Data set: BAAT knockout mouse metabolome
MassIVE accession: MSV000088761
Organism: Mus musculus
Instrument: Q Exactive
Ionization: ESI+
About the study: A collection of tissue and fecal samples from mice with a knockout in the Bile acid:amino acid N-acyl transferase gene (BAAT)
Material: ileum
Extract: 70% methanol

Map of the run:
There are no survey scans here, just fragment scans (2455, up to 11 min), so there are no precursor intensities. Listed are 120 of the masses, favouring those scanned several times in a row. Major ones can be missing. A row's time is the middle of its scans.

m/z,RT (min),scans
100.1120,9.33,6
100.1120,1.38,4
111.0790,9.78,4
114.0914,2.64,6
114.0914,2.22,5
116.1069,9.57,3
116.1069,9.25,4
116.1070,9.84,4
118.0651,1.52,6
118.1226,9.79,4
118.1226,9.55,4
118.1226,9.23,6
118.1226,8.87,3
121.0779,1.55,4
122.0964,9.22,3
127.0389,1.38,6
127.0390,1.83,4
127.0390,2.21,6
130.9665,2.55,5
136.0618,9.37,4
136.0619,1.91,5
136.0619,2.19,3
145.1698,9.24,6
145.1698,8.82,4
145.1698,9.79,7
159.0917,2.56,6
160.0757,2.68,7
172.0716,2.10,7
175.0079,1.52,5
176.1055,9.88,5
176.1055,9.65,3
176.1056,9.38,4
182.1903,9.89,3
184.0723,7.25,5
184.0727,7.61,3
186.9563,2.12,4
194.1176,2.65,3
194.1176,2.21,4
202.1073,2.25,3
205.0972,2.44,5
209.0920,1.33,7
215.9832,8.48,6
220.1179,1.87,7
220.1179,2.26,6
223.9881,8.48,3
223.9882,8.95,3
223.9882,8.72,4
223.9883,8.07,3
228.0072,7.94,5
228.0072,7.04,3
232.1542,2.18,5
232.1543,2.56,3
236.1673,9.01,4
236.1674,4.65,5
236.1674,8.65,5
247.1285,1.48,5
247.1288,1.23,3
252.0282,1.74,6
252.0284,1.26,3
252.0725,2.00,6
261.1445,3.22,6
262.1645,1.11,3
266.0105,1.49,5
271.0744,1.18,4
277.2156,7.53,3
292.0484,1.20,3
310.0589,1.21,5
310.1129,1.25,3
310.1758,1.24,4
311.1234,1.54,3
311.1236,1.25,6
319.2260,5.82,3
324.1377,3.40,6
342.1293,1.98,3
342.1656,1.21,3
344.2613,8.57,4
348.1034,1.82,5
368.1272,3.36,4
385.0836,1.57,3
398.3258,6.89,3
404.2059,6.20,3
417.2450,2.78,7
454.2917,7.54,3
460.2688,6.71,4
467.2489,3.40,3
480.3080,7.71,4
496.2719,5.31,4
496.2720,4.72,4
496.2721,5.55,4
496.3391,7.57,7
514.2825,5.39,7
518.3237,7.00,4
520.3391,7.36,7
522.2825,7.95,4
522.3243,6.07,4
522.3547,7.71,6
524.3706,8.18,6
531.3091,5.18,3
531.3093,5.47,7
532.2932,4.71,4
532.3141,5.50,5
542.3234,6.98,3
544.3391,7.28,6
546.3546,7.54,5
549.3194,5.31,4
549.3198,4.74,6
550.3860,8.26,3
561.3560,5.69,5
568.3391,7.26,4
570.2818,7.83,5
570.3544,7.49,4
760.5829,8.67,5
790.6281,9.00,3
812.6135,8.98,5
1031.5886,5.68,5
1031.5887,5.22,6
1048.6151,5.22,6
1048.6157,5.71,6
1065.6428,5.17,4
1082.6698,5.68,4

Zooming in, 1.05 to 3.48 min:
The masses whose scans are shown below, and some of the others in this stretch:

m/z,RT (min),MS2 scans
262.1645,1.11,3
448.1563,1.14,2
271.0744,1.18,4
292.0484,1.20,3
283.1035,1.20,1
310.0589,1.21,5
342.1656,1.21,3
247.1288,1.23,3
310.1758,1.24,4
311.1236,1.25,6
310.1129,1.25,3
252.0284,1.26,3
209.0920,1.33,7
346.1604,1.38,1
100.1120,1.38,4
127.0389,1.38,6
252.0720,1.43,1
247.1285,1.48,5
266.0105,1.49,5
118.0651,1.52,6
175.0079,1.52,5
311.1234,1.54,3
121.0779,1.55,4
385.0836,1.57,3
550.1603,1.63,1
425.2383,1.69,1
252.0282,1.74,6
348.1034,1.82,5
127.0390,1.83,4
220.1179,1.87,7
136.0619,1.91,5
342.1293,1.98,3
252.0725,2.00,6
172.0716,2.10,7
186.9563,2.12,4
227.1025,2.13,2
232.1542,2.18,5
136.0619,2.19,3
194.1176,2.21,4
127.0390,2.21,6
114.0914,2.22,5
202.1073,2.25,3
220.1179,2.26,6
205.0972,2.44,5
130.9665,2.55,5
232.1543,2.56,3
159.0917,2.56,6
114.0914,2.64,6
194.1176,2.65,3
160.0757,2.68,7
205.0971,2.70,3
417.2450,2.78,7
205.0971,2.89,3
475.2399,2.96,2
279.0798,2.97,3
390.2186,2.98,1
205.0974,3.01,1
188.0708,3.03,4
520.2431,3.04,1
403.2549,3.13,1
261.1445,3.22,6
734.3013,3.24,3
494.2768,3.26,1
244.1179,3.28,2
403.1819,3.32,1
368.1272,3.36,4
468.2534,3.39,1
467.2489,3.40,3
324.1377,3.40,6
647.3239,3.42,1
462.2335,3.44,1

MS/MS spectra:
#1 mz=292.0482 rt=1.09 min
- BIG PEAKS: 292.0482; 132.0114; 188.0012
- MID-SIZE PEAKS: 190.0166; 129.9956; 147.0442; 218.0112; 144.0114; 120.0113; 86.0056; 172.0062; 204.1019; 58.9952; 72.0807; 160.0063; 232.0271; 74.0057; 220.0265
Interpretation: Fragments: 190.0166 C6H8NO4S+, 188.0012 C6H6NO4S+, 132.0114 C4H6NO2S+, 129.9956 C4H4NO2S+. Ion formula probably C10H14NO7S+. (p = 0.89)

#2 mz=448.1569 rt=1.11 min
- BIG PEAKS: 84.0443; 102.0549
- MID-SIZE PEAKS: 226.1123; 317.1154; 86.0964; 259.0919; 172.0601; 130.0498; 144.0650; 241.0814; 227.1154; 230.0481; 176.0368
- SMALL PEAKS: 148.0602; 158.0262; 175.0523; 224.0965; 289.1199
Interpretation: Peaks explained: 259.0919 C10H15N2O6+, 172.0601 C7H10NO4+, 130.0498 C5H8NO3+, 102.0549 C4H8NO2+, 86.0964 C5H12N+, 84.0443 C4H6NO+. C17H26N3O11+; most likely C17H25N3O11 as [M+H]+. No structure assigned. (p = 0.94).
Possible structures for C17H25N3O11 [M+H]+ (probability): CC(=O)NC(CCC(=O)O)C(=O)NC(CCC(=O)O)C(=O)NC(CCC(=O)O)C(=O)O (in silico), p=0.20; other, p=0.80

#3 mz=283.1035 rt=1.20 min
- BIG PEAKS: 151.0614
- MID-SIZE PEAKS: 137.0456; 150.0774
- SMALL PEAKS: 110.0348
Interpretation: Fragment formulas: 151.0614 C6H7N4O+, 137.0456 C5H5N4O+, 110.0348 C4H4N3O+. C11H15N4O5+; most likely C11H14N4O5 as [M+H]+. No structure assigned. (p = 0.98).
Possible structures for C11H14N4O5 [M+H]+ (probability): 1-Methylinosine, Cn1cnc2c(ncn2C2OC(CO)C(O)C2O)c1=O, p=0.06; 6-O-methylinosine, COc1ncnc2c1ncn2C1OC(CO)C(O)C1O, p=0.05; other, p=0.89

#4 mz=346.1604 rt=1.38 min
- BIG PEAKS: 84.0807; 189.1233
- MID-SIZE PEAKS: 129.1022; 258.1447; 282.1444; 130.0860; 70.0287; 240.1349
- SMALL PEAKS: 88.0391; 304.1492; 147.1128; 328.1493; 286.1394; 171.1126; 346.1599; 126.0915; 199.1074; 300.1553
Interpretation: Assigned product ions: 189.1233 C8H17N2O3+, 84.0807 C5H10N+. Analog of N5-Acetyl-N2-gamma-L-glutamyl-L-ornithine (CC(=O)NCCCC(NC(=O)CCC(N)C(=O)O)C(=O)O); mass difference +42.0106, +C2H2O. So [M+H]+ of C14H23N3O7. Treat the relationship as a lead only.

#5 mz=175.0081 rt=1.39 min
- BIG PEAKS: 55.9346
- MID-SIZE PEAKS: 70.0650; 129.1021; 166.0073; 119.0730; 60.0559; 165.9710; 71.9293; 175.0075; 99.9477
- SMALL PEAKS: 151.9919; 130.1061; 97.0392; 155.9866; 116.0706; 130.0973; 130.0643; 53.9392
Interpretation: Likely iron adduct ion: FeC8H9N+. (p = 0.96)

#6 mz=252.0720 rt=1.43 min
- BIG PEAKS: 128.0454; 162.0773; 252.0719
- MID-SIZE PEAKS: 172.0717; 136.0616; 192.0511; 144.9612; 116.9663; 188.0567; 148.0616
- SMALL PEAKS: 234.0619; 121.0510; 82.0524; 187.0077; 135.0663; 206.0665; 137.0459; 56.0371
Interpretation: Fragment formulas: 162.0773 C7H8N5+, 128.0454 C4H6N3O2+. Composition C9H10N5O4+; not identified further. (p = 1.00)

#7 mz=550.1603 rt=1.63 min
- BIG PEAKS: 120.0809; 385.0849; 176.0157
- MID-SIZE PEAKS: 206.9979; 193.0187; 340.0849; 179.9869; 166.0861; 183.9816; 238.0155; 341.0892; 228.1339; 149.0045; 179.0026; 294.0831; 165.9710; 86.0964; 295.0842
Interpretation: By mass alone: 120.0809 C8H10N+, 86.0964 C5H12N+. Often a marker: 120.0809 (phenylalanine immonium); isomers are possible. No formula scored well. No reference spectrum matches.

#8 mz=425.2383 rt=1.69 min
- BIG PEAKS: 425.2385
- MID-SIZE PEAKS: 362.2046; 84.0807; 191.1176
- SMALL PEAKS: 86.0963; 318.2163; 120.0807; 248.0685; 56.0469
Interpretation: Peaks explained: 318.2163 C18H28N3O2+, 191.1176 C11H15N2O+, 86.0963 C5H12N+, 84.0807 C5H10N+. Composition C20H33N4O6+; not identified further. (p = 0.92)

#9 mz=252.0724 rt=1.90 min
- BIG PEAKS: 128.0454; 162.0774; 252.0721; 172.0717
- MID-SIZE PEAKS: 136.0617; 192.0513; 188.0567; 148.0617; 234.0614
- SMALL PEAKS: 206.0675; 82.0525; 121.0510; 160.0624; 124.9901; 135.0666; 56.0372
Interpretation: Assigned ions: 192.0513 C7H6N5O2+, 162.0774 C7H8N5+, 136.0617 C5H6N5+, 128.0454 C4H6N3O2+. Composition C9H10N5O4+; not identified further. (p = 1.00)

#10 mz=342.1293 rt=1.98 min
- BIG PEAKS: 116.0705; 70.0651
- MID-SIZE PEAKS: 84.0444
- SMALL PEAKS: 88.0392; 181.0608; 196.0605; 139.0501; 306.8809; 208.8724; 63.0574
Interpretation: Assigned ions: 116.0705 C5H10NO2+, 88.0392 C3H6NO2+, 84.0444 C4H6NO+, 70.0651 C4H8N+. C14H20N3O7+; most likely C14H19N3O7 as [M+H]+. No structure assigned. (p = 0.91).
Possible structures (probability): O=C(O)CC(NC(=O)C1CCC(=O)N1)C(=O)N1CCCC1C(=O)O as [M+H]+ (in silico), p=0.21; Glu-Asp-Pro, NC(CCC(=O)O)C(=O)NC(CC(=O)O)C(=O)N1CCCC1C(=O)O as [M+H-H2O]+, p=0.03; other, p=0.76

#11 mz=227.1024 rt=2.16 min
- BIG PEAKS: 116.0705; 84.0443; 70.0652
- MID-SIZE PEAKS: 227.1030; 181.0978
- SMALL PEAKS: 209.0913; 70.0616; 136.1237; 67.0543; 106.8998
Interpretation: Mass differences fit CH2O2 to 181.0978. Assigned ions: 209.0913 C10H13N2O3+, 181.0978 C9H13N2O2+, 116.0705 C5H10NO2+, 84.0443 C4H6NO+, 70.0652 C4H8N+, 67.0543 C5H7+. [M+H]+ of C10H14N2O4; a weak lead is PyroGlu-Pro, O=C1CCC(C(=O)N2CCCC2C(=O)O)N1 or something close to it. (p = 0.56) Class: Carboxylic acids and derivatives.

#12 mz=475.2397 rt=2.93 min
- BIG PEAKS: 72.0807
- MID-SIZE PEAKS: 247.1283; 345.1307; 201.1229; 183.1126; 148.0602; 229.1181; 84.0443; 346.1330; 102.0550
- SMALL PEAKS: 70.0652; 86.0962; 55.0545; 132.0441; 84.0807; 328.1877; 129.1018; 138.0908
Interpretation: Assigned ions: 247.1283 C10H19N2O5+, 72.0807 C4H10N+. C20H35N4O9+; most likely C20H34N4O9 as [M+H]+. No structure assigned. (p = 0.97).
Possible structures for C20H34N4O9 [M+H]+ (probability): CC(C)C(NC(=O)C(N)CCC(=O)O)C(=O)NC(C(=O)NC(CCC(=O)O)C(=O)O)C(C)C (in silico), p=0.20; other, p=0.80

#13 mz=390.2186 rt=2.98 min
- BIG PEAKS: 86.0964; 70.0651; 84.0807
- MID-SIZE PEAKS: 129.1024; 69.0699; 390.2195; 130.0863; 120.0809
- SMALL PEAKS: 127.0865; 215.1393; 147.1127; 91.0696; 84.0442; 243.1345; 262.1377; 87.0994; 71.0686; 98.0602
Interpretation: By mass alone: 129.1024 C6H13N2O+, 86.0964 C5H12N+, 84.0807 C5H10N+, 70.0651 C4H8N+, 69.0699 C5H9+. Often a marker: 86.0964 (leucine or isoleucine immonium), 84.0807 (lysine or pipecolate immonium), 70.0651 (proline immonium); isomers are possible. No formula scored well. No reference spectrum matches.

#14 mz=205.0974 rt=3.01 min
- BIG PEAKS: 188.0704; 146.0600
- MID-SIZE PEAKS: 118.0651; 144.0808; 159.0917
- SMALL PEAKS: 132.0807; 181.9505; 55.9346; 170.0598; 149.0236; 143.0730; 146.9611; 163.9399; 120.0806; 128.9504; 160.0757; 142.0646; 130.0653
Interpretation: Assigned product ions: 188.0704 C11H10NO2+, 146.0600 C9H8NO+, 118.0651 C8H8N+. [M+H]+ of Tryptophan (C11H12N2O2); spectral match. C(=O)(O)C(N)Cc1c[nH]c2ccccc12

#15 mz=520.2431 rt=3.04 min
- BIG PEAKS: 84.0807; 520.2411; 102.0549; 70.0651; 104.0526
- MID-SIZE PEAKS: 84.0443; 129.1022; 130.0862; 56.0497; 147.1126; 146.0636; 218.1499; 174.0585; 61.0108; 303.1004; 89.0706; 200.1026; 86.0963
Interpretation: Fragments: 104.0526 C4H10NS+, 102.0549 C4H8NO2+, 84.0807 C5H10N+, 70.0651 C4H8N+. C21H38N5O8S+; most likely C21H37N5O8S as [M+H]+. No structure assigned. (p = 0.96).
Possible structures for C21H37N5O8S [M+H]+ (probability): CSCCC(NC(C)=O)C(=O)NC(CCC(=O)O)C(=O)NC(C)C(=O)NC(CCCCN)C(=O)O (in silico), p=0.22; other, p=0.78

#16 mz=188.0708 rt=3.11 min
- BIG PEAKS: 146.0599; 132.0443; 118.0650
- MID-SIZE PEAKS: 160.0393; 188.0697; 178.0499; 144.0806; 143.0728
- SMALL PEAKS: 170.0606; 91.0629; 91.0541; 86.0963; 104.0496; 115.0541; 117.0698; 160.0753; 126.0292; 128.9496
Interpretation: Comes out with scan 14, and together they fit one molecule, C11H12N2O2, as [M+H]+ there and [M+H-NH3]+ here. So this ion is probably C11H10NO2+.

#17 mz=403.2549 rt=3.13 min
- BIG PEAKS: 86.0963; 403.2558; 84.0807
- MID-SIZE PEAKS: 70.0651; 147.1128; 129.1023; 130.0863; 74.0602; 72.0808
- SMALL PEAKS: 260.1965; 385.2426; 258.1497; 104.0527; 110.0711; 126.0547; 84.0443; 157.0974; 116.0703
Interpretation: Fragment formulas: 86.0963 C5H12N+, 84.0807 C5H10N+, 70.0651 C4H8N+. C18H35N4O6+; most likely C18H34N4O6 as [M+H]+. No structure assigned. (p = 0.88)

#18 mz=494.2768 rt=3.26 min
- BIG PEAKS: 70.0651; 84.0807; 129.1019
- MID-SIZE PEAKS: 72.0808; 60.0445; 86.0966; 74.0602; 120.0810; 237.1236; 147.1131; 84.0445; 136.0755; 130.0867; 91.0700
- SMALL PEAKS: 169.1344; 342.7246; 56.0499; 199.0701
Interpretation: By mass alone: 129.1019 C6H13N2O+, 84.0807 C5H10N+, 72.0808 C4H10N+, 70.0651 C4H8N+, 60.0445 C2H6NO+. Often a marker: 84.0807 (lysine or pipecolate immonium), 70.0651 (proline immonium); isomers are possible. No formula scored well. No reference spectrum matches.

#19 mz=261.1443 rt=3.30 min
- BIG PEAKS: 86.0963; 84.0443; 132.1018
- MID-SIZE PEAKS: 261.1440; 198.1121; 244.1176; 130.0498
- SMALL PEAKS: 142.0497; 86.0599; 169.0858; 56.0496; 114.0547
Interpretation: Assigned product ions: 86.0963 C5H12N+, 84.0443 C4H6NO+. Neutral formula C11H20N2O5 ([M+H]+); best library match gamma-Glutamylleucine, SMILES CC(C)CC(N=C(O)CCC(N)C(=O)O)C(=O)O. Stereochemistry is not determined.

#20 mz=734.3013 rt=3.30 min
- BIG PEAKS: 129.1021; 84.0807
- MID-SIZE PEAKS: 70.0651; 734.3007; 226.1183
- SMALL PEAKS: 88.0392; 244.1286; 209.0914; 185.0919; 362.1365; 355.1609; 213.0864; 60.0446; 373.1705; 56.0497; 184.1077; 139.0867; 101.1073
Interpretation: Fragments: 129.1021 C6H13N2O+, 84.0807 C5H10N+, 70.0651 C4H8N+. Composition C29H48N7O13S+; not identified further. (p = 0.95)

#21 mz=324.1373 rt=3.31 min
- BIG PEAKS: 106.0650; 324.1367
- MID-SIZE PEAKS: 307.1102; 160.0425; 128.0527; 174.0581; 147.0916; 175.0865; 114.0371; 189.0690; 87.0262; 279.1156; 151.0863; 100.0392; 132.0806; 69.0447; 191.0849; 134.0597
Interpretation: Composition C15H22N3O3S+; not identified further. (p = 1.00)

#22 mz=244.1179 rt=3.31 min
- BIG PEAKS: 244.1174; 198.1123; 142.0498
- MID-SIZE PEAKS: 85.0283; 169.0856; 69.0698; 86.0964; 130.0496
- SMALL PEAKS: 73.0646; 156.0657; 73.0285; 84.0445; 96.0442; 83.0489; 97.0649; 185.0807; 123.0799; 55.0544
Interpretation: Comes out with scan 19, and the two masses fit one molecule, C11H20N2O5, as [M+H]+ there and [M+H-NH3]+ here. That would make the ion C11H18NO5+.
Possible structures for C11H17NO5 [M+H]+ (probability): CC(C)CC(C(=O)O)N1CC(C(=O)O)CC1=O, p=0.37; CCC(C)C(C(=O)O)N1CC(C(=O)O)CC1=O, p=0.05; other, p=0.58

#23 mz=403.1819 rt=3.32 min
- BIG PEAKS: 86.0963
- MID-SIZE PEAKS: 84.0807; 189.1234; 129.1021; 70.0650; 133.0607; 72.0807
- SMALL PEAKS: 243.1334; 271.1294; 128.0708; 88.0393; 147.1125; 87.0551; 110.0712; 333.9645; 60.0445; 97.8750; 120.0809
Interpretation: Fragments: 189.1234 C8H17N2O3+, 133.0607 C4H9N2O3+, 129.1021 C6H13N2O+, 86.0963 C5H12N+, 84.0807 C5H10N+, 70.0650 C4H8N+. C16H27N4O8+; most likely C16H26N4O8 as [M+H]+. No structure assigned. (p = 0.97) Class: Polypeptides.

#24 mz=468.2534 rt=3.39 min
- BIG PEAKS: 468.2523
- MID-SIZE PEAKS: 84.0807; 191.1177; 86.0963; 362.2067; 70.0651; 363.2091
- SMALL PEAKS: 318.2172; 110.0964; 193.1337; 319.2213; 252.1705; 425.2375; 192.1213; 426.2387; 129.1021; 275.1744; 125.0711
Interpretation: By mass alone: 129.1021 C6H13N2O+, 110.0964 C7H12N+, 86.0963 C5H12N+, 84.0807 C5H10N+, 70.0651 C4H8N+. Often a marker: 86.0963 (leucine or isoleucine immonium), 84.0807 (lysine or pipecolate immonium), 70.0651 (proline immonium); isomers are possible. No formula scored well. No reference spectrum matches.

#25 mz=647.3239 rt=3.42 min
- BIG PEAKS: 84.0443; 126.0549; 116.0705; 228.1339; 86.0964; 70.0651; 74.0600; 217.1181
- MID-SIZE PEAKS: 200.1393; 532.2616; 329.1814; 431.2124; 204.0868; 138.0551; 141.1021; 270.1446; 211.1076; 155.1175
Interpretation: Fragment formulas: 126.0549 C6H8NO2+, 84.0443 C4H6NO+. C27H47N6O12+; most likely C27H46N6O12 as [M+H]+. No structure assigned. (p = 0.95)

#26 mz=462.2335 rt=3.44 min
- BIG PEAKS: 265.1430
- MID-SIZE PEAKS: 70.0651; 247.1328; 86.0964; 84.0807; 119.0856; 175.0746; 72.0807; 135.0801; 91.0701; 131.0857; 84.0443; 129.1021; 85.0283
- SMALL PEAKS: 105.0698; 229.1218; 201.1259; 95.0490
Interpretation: Assigned ions: 265.1430 C15H21O4+, 247.1328 C15H19O3+, 175.0746 C11H11O2+, 119.0856 C9H11+. Composition C21H36NO10+; not identified further. (p = 0.92)

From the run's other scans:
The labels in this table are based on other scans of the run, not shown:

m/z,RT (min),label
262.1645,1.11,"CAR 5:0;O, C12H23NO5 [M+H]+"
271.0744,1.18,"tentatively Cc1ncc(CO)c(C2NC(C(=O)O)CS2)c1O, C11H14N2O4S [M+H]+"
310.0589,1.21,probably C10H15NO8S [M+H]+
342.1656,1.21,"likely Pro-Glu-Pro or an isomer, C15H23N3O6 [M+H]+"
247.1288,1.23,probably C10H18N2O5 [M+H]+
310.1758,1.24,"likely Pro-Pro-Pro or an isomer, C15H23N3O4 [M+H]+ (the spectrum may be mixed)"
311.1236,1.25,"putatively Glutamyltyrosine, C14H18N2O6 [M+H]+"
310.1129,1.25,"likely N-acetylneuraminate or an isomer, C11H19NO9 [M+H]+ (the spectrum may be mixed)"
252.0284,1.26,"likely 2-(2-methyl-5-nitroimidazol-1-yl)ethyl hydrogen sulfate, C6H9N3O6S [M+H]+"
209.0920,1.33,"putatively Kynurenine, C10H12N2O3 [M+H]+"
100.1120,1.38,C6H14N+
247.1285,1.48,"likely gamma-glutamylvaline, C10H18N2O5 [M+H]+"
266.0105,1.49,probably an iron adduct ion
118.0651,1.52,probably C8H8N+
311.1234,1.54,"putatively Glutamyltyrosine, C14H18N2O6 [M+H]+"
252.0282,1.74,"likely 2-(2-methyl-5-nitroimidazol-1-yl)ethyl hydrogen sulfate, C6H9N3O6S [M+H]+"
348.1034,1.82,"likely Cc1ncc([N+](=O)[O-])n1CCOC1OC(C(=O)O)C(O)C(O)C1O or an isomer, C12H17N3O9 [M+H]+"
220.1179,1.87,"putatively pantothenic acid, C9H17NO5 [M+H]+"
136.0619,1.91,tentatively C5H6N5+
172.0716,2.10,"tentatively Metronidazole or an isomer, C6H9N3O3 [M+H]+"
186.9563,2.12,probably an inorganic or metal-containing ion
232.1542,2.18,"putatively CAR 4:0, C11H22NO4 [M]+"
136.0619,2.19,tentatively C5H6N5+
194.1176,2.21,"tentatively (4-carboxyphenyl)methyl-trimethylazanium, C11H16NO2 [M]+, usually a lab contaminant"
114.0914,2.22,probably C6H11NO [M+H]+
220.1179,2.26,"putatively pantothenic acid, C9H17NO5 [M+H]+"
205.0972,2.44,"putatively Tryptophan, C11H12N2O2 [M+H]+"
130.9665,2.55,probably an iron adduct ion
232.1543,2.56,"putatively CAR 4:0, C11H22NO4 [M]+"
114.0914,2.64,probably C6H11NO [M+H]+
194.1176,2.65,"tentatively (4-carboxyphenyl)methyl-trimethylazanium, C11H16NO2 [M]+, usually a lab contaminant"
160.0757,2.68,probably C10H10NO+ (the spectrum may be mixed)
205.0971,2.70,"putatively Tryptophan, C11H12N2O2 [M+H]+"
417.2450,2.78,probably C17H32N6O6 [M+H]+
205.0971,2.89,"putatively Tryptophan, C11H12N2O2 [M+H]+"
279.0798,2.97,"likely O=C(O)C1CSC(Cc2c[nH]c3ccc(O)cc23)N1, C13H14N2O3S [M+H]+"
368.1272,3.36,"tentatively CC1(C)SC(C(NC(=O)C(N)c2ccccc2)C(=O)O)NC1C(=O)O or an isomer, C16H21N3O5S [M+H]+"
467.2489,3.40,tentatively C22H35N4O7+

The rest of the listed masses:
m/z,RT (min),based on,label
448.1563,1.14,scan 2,probably C17H25N3O11 [M+H]+
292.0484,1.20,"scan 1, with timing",probably [M+H-H2O]+ of the molecule that gives 310.0589 (C10H15NO8S)
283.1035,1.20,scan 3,probably C11H14N4O5 [M+H]+
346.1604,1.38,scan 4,probably C14H23N3O7 [M+H]+
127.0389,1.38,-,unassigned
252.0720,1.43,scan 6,C9H10N5O4+
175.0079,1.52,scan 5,probably an iron adduct ion
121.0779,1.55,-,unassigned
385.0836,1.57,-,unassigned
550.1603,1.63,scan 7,unassigned
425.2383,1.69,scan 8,C20H33N4O6+
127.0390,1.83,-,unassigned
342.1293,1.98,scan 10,probably C14H19N3O7 [M+H]+
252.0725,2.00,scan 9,C9H10N5O4+
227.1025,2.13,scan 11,"tentatively PyroGlu-Pro or an isomer, C10H14N2O4 [M+H]+"
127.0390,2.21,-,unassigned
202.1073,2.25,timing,probably [M+H-H2O]+ of the molecule that gives 220.1179 (putatively pantothenic acid)
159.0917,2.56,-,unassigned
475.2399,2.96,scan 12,probably C20H34N4O9 [M+H]+
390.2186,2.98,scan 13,unassigned
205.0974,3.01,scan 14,"putatively Tryptophan, C11H12N2O2 [M+H]+"
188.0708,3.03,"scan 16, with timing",probably [M+H-NH3]+ of the molecule that gives 205.0974 (putatively Tryptophan)
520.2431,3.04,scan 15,probably C21H37N5O8S [M+H]+
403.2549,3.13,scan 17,probably C18H34N4O6 [M+H]+
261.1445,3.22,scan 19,"putatively gamma-Glutamylleucine or an isomer, C11H20N2O5 [M+H]+"
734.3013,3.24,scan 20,C29H48N7O13S+
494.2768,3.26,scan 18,unassigned
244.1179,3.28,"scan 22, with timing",probably [M+H-NH3]+ of the molecule that gives 261.1445 (putatively gamma-Glutamylleucine or an isomer)
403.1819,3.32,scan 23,probably C16H26N4O8 [M+H]+
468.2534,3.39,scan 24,unassigned
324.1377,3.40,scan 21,C15H22N3O3S+
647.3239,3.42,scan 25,probably C27H46N6O12 [M+H]+
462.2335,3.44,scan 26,C21H36NO10+

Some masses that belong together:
- At 1.21 min, 2 masses probably come from one molecule, C10H15NO8S: 310.0589 [M+H]+ and 292.0484 [M+H-H2O]+.
- At 2.26 min, 2 masses probably come from one molecule, putatively pantothenic acid (C9H17NO5): 220.1179 [M+H]+ and 202.1073 [M+H-H2O]+.
- At 3.01 min, 2 masses probably come from one molecule, putatively Tryptophan (C11H12N2O2): 205.0974 [M+H]+ and 188.0708 [M+H-NH3]+.
- At 3.22 min, 2 masses probably come from one molecule, putatively gamma-Glutamylleucine or an isomer (C11H20N2O5): 261.1445 [M+H]+ and 244.1179 [M+H-NH3]+.